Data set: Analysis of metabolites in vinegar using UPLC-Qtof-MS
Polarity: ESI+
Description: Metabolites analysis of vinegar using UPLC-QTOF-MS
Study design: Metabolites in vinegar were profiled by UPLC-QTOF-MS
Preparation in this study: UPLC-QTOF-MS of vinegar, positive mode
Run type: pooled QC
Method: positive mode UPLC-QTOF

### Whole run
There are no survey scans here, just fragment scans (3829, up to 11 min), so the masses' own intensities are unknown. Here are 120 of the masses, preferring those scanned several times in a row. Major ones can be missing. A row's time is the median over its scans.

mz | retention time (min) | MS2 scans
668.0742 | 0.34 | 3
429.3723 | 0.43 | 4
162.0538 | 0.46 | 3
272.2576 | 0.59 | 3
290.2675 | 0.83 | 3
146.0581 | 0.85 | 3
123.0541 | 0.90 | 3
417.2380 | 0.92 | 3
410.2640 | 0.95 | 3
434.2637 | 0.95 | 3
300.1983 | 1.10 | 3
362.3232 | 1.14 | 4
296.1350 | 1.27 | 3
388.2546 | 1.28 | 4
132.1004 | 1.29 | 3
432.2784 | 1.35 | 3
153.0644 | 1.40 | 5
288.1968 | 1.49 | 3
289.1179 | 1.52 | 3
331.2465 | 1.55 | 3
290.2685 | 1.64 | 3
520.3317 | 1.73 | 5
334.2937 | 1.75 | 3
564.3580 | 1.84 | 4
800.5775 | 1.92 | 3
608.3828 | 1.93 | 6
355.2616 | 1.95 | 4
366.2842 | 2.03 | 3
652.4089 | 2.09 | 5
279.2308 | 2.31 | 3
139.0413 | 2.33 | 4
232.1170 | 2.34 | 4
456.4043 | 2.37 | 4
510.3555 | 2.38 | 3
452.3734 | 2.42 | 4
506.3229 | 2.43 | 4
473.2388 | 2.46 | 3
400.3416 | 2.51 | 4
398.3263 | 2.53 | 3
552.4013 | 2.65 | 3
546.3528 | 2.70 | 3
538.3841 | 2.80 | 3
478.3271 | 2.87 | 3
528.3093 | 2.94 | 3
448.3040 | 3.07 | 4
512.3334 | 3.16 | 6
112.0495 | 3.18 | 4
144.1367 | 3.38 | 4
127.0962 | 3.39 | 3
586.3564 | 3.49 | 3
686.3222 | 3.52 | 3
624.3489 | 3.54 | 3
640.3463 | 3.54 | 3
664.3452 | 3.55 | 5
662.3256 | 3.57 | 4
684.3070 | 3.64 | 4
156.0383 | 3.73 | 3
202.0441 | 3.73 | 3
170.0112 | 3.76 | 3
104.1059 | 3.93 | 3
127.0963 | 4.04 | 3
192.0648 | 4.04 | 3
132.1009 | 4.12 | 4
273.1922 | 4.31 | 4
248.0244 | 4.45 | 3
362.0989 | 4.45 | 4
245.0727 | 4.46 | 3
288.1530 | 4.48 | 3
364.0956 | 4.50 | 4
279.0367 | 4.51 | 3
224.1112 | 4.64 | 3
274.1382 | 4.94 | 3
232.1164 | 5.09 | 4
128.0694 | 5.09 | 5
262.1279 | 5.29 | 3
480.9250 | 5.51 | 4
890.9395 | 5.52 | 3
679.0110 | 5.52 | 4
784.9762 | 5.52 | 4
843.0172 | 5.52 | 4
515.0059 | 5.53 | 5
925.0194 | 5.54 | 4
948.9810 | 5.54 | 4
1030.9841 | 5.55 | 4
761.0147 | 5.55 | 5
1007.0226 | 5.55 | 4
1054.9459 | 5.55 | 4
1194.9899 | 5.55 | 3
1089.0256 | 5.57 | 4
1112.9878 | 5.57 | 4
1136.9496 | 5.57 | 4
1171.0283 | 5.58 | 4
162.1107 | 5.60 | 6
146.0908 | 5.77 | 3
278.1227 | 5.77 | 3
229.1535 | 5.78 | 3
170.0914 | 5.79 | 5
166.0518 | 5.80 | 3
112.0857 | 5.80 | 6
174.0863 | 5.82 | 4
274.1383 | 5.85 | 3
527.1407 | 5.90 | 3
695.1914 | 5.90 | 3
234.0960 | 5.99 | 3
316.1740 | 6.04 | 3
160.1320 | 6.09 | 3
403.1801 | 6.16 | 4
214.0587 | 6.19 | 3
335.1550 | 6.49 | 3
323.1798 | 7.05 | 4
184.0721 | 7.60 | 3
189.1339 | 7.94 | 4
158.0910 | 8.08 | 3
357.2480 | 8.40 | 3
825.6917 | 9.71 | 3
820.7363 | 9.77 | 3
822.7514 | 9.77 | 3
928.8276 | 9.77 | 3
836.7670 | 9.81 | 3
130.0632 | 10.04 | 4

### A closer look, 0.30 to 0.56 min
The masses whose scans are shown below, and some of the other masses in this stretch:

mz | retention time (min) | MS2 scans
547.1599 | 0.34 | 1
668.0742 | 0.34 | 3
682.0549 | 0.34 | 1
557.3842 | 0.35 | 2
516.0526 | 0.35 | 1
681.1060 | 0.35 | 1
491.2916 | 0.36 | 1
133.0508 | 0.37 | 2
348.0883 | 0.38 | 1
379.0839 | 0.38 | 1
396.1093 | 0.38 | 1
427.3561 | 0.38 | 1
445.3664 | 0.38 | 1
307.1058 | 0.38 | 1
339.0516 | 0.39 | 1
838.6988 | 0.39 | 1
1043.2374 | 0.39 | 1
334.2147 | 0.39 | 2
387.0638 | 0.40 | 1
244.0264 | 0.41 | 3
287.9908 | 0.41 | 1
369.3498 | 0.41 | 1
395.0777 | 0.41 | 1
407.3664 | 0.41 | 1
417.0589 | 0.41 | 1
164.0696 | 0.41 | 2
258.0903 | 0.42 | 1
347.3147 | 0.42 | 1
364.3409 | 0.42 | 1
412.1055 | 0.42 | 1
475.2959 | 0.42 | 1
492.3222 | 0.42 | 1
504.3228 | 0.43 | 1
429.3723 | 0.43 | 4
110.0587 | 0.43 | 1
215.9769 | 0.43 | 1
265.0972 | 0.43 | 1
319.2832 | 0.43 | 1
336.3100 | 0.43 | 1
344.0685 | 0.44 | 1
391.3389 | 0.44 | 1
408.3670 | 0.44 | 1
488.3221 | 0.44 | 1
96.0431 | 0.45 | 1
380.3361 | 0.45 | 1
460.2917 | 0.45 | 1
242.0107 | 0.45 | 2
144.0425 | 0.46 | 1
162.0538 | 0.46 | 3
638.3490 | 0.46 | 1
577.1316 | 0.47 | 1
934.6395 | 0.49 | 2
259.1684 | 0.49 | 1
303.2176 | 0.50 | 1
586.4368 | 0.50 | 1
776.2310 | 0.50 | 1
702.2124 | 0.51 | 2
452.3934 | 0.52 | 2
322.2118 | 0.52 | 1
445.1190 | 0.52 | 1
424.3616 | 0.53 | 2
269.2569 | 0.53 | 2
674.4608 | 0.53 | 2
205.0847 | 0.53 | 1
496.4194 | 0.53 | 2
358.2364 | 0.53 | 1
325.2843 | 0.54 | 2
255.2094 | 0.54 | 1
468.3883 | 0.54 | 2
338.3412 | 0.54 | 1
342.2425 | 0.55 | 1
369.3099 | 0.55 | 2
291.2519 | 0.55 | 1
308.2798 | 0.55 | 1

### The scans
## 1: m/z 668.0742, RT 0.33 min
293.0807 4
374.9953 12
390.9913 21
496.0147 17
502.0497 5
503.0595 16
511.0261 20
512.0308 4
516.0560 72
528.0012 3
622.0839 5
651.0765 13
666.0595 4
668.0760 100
Tentative formulas, best first: C30H23NO15P+, score 0.19.

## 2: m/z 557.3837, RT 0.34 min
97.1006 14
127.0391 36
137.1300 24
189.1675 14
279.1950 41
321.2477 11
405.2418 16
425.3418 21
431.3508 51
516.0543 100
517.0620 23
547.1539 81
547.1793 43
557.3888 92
Neutral losses: C5H8O4 to 425.3418. Low-mass fragments fit 97.1006 C7H13+.

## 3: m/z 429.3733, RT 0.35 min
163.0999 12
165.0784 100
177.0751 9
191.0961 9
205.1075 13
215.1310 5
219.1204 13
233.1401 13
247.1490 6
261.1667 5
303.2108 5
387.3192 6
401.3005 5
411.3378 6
The ion is C29H49O2+. A better scan would help confirm this. Some main peaks are unassigned, so the spectrum may be mixed.

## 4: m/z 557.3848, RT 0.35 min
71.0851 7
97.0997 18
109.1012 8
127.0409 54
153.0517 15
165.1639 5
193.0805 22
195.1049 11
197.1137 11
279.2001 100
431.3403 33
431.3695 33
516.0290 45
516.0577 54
Low-mass fragments fit 165.1639 C12H21+, 109.1012 C8H13+, 97.0997 C7H13+, 71.0851 C5H11+.

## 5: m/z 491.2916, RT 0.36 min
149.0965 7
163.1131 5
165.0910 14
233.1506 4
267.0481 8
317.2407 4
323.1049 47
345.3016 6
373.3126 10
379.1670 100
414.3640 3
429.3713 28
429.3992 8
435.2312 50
Tentative formulas, best first: C27H43N2O4S+, score 0.14. Neutral losses: C4H8 to 435.2312.

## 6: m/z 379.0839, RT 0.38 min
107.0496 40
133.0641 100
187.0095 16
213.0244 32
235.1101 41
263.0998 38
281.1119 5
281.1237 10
[M+H]+ of C18H18O7S; a weak lead is Enterolactone 3''-sulfate, O=C1OCC(Cc2cccc(OS(=O)(=O)O)c2)C1Cc1cccc(O)c1 or something close to it.
Peaks: 107.0496 C7H7O+; 133.0641 C9H9O+; 235.1101 C17H15O+

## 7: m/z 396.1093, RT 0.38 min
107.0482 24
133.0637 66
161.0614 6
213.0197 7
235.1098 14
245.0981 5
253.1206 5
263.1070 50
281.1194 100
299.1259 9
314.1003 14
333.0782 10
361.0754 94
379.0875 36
Comes out with scan 6, and together they fit one molecule, C18H18O7S, as [M+H]+ there and [M+NH4]+ here. [M+NH4]+ of C18H18O7S; a weak lead is Enterolactone 3''-sulfate, O=C1OCC(Cc2cccc(OS(=O)(=O)O)c2)C1Cc1cccc(O)c1 or something close to it. Class: Furanoid lignans.
Peaks: 107.0482 C7H7O+; 133.0637 C9H9O+; 161.0614 C7H13O2S+; 235.1098 C17H15O+; 253.1206 C17H17O2+; 263.1070 C15H19O2S+; 281.1194 C15H21O3S+; 299.1259 C18H19O4+ (H3NO3S lost); 314.1003 C17H16NO5+; 333.0782 C17H17O5S+ (CH5NO2 lost); 361.0754 C18H17O6S+ (H2O + NH3 lost)

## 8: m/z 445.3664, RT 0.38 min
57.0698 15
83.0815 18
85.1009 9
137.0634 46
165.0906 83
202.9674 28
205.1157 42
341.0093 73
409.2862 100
Low-mass fragments fit 85.1009 C6H13+, 57.0698 C4H9+.

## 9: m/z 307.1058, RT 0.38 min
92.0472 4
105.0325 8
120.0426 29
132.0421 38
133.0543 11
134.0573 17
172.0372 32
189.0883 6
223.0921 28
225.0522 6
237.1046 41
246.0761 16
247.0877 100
Tentative formulas, best first: C10H19N4O5S+, score 0.08. Neutral losses: C2H4O2 to 247.0877.

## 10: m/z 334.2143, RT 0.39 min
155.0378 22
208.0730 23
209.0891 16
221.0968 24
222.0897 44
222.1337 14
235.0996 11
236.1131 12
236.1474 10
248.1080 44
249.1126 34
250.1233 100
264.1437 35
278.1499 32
Tentative formulas, best first: C23H28NO+, score 0.85; C15H32N3O3S+, score 0.15. Top candidate: [M+H]+ of C23H27NO. Under C23H28NO+: assigned ions: 278.1499 C19H20NO+, 250.1233 C17H16NO+, 248.1080 C17H14NO+, 222.0897 C15H12NO+, 221.0968 C16H13O+, 208.0730 C14H10NO+. Neutral losses: C4H8 to 278.1499.

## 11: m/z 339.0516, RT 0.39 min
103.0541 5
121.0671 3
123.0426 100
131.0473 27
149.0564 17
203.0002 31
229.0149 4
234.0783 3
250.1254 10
Likely formula C15H14O7S ([M+H]+, ion C15H15O7S+).
Peaks: 103.0541 C8H7+; 123.0426 C7H7O2+; 131.0473 C9H7O+; 203.0002 C7H7O5S+; 229.0149 C9H9O5S+
Ranked candidates for C15H14O7S [M+H]+: O=S(=O)(O)Oc1cc(C2CCc3ccc(O)cc3O2)ccc1O (in silico), p=0.05; O=S(=O)(O)Oc1cccc(C2Oc3cc(O)ccc3CC2O)c1, p=0.05; O=S(=O)(O)Oc1ccc2c(c1)OC(c1ccc(O)c(O)c1)CC2 (in silico), p=0.04; other, p=0.86

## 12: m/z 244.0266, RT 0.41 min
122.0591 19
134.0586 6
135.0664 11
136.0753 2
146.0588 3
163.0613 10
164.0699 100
Likely formula C9H9NO5S ([M+H]+, ion C9H10NO5S+). Class: Organic sulfuric acids and derivatives.
Peaks: 122.0591 C7H8NO+; 134.0586 C8H8NO+; 164.0699 C9H10NO2+ (SO3 lost)
Ranked candidates for C9H9NO5S [M+H]+: O=C1CCc2cc(OS(=O)(=O)O)ccc2N1 (in silico), p=0.20; other, p=0.80

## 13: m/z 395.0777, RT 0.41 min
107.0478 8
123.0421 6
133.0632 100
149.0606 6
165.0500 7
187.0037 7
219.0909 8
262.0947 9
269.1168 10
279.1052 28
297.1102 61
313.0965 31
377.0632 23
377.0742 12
Tentative composition C18H19O8S+. Another ion of the same compound would help confirm this.
Peaks: 107.0478 C7H7O+; 123.0421 C7H7O2+; 133.0632 C9H9O+; 269.1168 C17H17O3+; 279.1052 C15H19O3S+; 297.1102 C18H17O4+ (H2O4S lost); 377.0632 C18H17O7S+ (H2O lost)

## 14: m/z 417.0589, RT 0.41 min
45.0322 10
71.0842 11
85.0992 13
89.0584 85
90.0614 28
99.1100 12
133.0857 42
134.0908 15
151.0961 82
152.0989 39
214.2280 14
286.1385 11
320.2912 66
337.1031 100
Tentative composition C18H18NaO8S+. Another ion of the same compound would help confirm this.

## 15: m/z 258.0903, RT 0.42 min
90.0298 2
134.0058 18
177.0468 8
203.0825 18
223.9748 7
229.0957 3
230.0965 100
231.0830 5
Tentative formulas, best first: C10H16N3O3S+, score 0.33. Neutral losses: CO to 230.0965.

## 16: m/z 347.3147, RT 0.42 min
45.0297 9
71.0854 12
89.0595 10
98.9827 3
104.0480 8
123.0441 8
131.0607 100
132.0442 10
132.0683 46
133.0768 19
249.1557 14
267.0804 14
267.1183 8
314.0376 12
Low-mass fragments fit 89.0595 C4H9O2+, 71.0854 C5H11+.

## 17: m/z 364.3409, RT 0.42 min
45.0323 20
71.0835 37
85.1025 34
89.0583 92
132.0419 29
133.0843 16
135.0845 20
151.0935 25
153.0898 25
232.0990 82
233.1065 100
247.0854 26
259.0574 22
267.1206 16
Low-mass fragments fit 89.0583 C4H9O2+, 85.1025 C6H13+, 71.0835 C5H11+, 45.0323 C2H5O+. Commonly read as 89.0583 (polyethylene glycol unit), though other structures fit.

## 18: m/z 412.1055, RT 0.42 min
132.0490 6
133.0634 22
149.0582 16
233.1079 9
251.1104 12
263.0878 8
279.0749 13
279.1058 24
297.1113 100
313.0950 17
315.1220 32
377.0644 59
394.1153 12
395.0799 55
Likely formula C18H18O8S ([M+NH4]+, ion C18H22NO8S+).
Peaks: 133.0634 C9H9O+; 149.0582 C9H9O2+; 263.0878 C14H15O5+; 297.1113 C15H21O4S+; 315.1220 C18H19O5+ (H3NO3S lost); 377.0644 C18H17O7S+ (H2O + NH3 lost); 395.0799 C18H19O8S+ (NH3 lost)

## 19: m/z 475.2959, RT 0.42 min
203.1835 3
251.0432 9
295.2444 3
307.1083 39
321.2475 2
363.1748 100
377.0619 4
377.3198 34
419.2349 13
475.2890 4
Tentative composition C28H44O4P+. Another ion of the same compound would help confirm this.

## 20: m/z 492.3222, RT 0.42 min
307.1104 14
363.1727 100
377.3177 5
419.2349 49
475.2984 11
Likely formula C28H43O4P ([M+NH4]+, ion C28H47NO4P+).
Peaks: 307.1104 C16H20O4P+; 363.1727 C20H28O4P+; 419.2349 C24H36O4P+ (C4H11N lost); 475.2984 C28H44O4P+ (NH3 lost)
Ranked candidates for C28H43O4P [M+NH4]+: bis(2,4-ditert-butylphenyl) hydrogen phosphate, CC(C)(C)c1ccc(OP(=O)(O)Oc2ccc(C(C)(C)C)cc2C(C)(C)C)c(C(C)(C)C)c1, p=0.46; bis(2,6-ditert-butylphenyl) hydrogen phosphate, CC(C)(C)c1cccc(C(C)(C)C)c1OP(=O)(O)Oc1c(C(C)(C)C)cccc1C(C)(C)C, p=0.04; other, p=0.50

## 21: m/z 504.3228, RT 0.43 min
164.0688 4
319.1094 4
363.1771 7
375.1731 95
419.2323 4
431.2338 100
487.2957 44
Tentative composition C29H47NO4P+.
Peaks: 319.1094 C17H20O4P+; 375.1731 C21H28O4P+; 431.2338 C25H36O4P+ (C4H11N lost); 487.2957 C29H44O4P+ (NH3 lost)
Ranked candidates for C29H43O4P [M+NH4]+: CC(C)(C)c1cc2c(c(C(C)(C)C)c1)OP(=O)(O)Oc1c(cc(C(C)(C)C)cc1C(C)(C)C)C2, p=0.47; other, p=0.53

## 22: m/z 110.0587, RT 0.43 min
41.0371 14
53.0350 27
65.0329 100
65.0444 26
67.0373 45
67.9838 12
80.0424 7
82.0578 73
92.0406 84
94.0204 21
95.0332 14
Low-mass fragments fit 95.0332 C3H3N4+, 41.0371 C3H5+.

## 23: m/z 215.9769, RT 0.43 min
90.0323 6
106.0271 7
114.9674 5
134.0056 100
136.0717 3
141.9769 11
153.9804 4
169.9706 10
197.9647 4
2-Benzothiazolesulfonic acid, C7H5NO3S2, [M+H]+, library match (level 2). SMILES O=S(=O)(O)c1nc2ccccc2s1. Compound class: Organoheterocyclic compounds > Benzothiazoles.
Peaks: 90.0323 C6H4N+; 106.0271 C6H4NO+; 134.0056 C7H4NS+ (H2O3S lost); 169.9706 C6H4NOS2+ (CH2O2 lost); 197.9647 C7H4NO2S2+ (H2O lost)

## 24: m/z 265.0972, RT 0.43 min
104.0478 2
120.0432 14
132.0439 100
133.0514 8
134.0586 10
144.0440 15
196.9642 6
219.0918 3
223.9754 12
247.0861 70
Likely formula C16H12N2O2 ([M+H]+, ion C16H13N2O2+).
Peaks: 120.0432 C7H6NO+; 132.0439 C8H6NO+; 134.0586 C8H8NO+; 144.0440 C9H6NO+; 247.0861 C16H11N2O+ (H2O lost)
Ranked candidates for C16H12N2O2 [M+H]+: 2-(3-oxo-1,2-dihydroindol-2-yl)-1,2-dihydroindol-3-one, O=C1c2ccccc2NC1C1Nc2ccccc2C1=O, p=0.11; 1-(3-oxo-1,2-dihydroindol-2-yl)-2H-indol-3-one, O=C1CN(C2Nc3ccccc3C2=O)c2ccccc21, p=0.03; other, p=0.86

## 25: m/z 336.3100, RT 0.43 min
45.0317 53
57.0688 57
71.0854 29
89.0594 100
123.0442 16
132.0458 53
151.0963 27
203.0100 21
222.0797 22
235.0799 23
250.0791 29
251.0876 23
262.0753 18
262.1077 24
Low-mass fragments fit 89.0594 C4H9O2+, 71.0854 C5H11+, 57.0688 C4H9+, 45.0317 C2H5O+. Commonly read as 89.0594 (polyethylene glycol unit), though other structures fit.

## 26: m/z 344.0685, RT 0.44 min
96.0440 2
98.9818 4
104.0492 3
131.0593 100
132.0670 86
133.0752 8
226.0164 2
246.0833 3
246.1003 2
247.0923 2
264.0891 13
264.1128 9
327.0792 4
Tentative formulas, best first: C16H14N3O4S+, score 0.61. Top candidate: [M+H]+ of C16H13N3O4S. Under C16H14N3O4S+: fragment formulas: 264.1128 C16H14N3O+, 133.0752 C8H9N2+, 131.0593 C8H7N2+.

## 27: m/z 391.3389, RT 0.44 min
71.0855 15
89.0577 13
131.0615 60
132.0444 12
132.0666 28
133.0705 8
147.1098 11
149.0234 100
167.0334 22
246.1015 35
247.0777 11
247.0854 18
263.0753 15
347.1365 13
Low-mass fragments fit 89.0577 C4H9O2+, 71.0855 C5H11+.

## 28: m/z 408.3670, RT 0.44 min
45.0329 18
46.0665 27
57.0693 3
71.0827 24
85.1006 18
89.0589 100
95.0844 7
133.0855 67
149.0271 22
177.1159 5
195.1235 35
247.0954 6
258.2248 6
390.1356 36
Low-mass fragments fit 89.0589 C4H9O2+, 85.1006 C6H13+, 46.0665 C2H8N+, 45.0329 C2H5O+. Commonly read as 89.0589 (polyethylene glycol unit), though other structures fit.

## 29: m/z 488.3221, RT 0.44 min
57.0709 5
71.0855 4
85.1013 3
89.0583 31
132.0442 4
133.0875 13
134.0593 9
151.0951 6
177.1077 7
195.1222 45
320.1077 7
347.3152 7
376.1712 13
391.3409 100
[M+NH4]+ of C22H46O8S; probably CCCCCCCCCCCCCCOCCOCCOCCOCCOS(=O)(=O)O or a near isomer. Class: Organic sulfuric acids and derivatives.
Peaks: 57.0709 C4H9+; 89.0583 C4H9O2+; 151.0951 C6H15O4+; 195.1222 C8H19O5+; 347.3152 C20H43O4+; 391.3409 C22H47O5+ (H3NO3S lost)

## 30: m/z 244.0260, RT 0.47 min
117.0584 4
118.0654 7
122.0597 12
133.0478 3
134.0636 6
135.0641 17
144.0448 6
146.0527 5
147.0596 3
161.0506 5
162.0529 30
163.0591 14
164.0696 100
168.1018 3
Likely formula C9H9NO5S ([M+H]+, ion C9H10NO5S+). Class: Organic sulfuric acids and derivatives. A better scan would help confirm this.
Peaks: 118.0654 C8H8N+; 122.0597 C7H8NO+; 144.0448 C9H6NO+; 162.0529 C9H8NO2+ (H2O3S lost); 164.0696 C9H10NO2+ (SO3 lost)
Ranked candidates for C9H9NO5S [M+H]+: O=C1CCc2cc(OS(=O)(=O)O)ccc2N1 (in silico), p=0.18; other, p=0.82

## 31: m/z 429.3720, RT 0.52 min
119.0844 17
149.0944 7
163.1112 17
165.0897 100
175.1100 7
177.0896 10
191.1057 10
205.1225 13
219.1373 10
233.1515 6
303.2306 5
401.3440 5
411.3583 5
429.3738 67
The ion is C29H49O2+. Class: Prenol lipids.
Peaks: 119.0844 C9H11+; 149.0944 C10H13O+; 163.1112 C11H15O+; 165.0897 C10H13O2+; 175.1100 C12H15O+; 177.0896 C11H13O2+; 191.1057 C12H15O2+; 205.1225 C13H17O2+; 219.1373 C14H19O2+; 233.1515 C15H21O2+; 303.2306 C20H31O2+; 401.3440 C27H45O2+ (C2H4 lost); 411.3583 C29H47O+ (H2O lost); 429.3738 C29H49O2+ precursor

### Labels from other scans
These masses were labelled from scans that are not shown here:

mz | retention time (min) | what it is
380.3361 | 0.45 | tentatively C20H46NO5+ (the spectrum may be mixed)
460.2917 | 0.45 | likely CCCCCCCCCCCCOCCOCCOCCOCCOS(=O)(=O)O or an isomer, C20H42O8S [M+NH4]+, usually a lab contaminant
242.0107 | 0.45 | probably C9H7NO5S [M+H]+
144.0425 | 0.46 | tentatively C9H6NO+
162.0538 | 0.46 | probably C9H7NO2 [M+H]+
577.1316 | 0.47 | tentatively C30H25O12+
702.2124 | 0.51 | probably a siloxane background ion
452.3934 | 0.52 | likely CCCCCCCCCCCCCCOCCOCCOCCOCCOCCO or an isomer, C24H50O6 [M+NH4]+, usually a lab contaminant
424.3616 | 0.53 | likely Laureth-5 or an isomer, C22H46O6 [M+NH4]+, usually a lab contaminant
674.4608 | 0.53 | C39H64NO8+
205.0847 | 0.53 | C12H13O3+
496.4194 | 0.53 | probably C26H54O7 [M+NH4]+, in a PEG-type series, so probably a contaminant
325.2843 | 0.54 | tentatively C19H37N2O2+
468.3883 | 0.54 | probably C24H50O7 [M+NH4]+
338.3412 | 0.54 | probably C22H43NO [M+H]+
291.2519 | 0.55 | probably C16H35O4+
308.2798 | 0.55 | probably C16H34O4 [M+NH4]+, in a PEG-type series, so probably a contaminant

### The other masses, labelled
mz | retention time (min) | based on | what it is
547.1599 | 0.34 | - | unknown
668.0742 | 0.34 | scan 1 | unknown
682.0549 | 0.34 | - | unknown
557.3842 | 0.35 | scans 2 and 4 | unknown
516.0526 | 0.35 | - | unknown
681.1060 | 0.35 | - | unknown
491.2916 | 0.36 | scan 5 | unknown
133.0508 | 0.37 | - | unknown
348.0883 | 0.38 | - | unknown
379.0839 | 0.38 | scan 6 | tentatively Enterolactone 3''-sulfate or an isomer, C18H18O7S [M+H]+
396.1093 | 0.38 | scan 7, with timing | probably [M+NH4]+ of the molecule that gives 379.0839 (tentatively Enterolactone 3''-sulfate or an isomer)
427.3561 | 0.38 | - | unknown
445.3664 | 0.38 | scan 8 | unknown
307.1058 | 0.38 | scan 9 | unknown
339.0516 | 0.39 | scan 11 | probably C15H14O7S [M+H]+
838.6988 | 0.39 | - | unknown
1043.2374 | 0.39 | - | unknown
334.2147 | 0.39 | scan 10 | unknown
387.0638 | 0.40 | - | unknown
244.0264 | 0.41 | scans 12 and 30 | probably C9H9NO5S [M+H]+
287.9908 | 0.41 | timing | probably [M+2Na-H]+ of the molecule that gives 244.0264 (C9H9NO5S)
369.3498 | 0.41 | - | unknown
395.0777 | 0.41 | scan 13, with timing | probably [M+H]+ of the molecule that gives 412.1055 (C18H18O8S)
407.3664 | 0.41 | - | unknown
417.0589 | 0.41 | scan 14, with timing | probably [M+Na]+ of the molecule that gives 412.1055 (C18H18O8S)
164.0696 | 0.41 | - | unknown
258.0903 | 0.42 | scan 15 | unknown
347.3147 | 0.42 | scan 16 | unknown
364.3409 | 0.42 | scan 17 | unknown
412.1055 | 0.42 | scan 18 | probably C18H18O8S [M+NH4]+
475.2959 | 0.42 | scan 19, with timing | probably [M+H]+ of the molecule that gives 492.3222 (C28H43O4P)
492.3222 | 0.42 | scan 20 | probably C28H43O4P [M+NH4]+
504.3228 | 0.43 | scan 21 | tentatively C29H47NO4P+
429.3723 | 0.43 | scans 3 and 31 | probably C29H49O2+ (the spectrum may be mixed)
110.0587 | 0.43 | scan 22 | unknown
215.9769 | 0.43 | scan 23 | putatively 2-Benzothiazolesulfonic acid, C7H5NO3S2 [M+H]+, usually a lab contaminant
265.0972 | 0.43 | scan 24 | probably C16H12N2O2 [M+H]+
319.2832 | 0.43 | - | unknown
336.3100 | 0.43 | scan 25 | unknown
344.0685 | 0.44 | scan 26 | unknown
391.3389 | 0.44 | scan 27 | unknown
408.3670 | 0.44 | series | probably a PEG-type polymer or detergent, one of a series 44.026 Da apart in neutral mass
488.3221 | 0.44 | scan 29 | likely CCCCCCCCCCCCCCOCCOCCOCCOCCOS(=O)(=O)O or an isomer, C22H46O8S [M+NH4]+, usually a lab contaminant
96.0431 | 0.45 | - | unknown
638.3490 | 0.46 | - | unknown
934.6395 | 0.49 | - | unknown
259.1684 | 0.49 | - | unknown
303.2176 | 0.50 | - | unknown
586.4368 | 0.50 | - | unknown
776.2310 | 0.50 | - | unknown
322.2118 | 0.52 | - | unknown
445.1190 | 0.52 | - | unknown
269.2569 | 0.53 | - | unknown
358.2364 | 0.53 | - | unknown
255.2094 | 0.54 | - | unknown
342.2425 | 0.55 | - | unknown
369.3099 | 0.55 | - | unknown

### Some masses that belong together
- At 0.38 min, 2 masses probably come from one molecule, tentatively Enterolactone 3''-sulfate or an isomer (C18H18O7S): 379.0839 [M+H]+ and 396.1093 [M+NH4]+.
- At 0.41 min, 2 masses probably come from one molecule, C9H9NO5S: 244.0264 [M+H]+ and 287.9908 [M+2Na-H]+.
- At 0.42 min, 3 masses probably come from one molecule, C18H18O8S: 412.1055 [M+NH4]+, 395.0777 [M+H]+ and 417.0589 [M+Na]+.
- At 0.42 min, 2 masses probably come from one molecule, C28H43O4P: 492.3222 [M+NH4]+ and 475.2959 [M+H]+.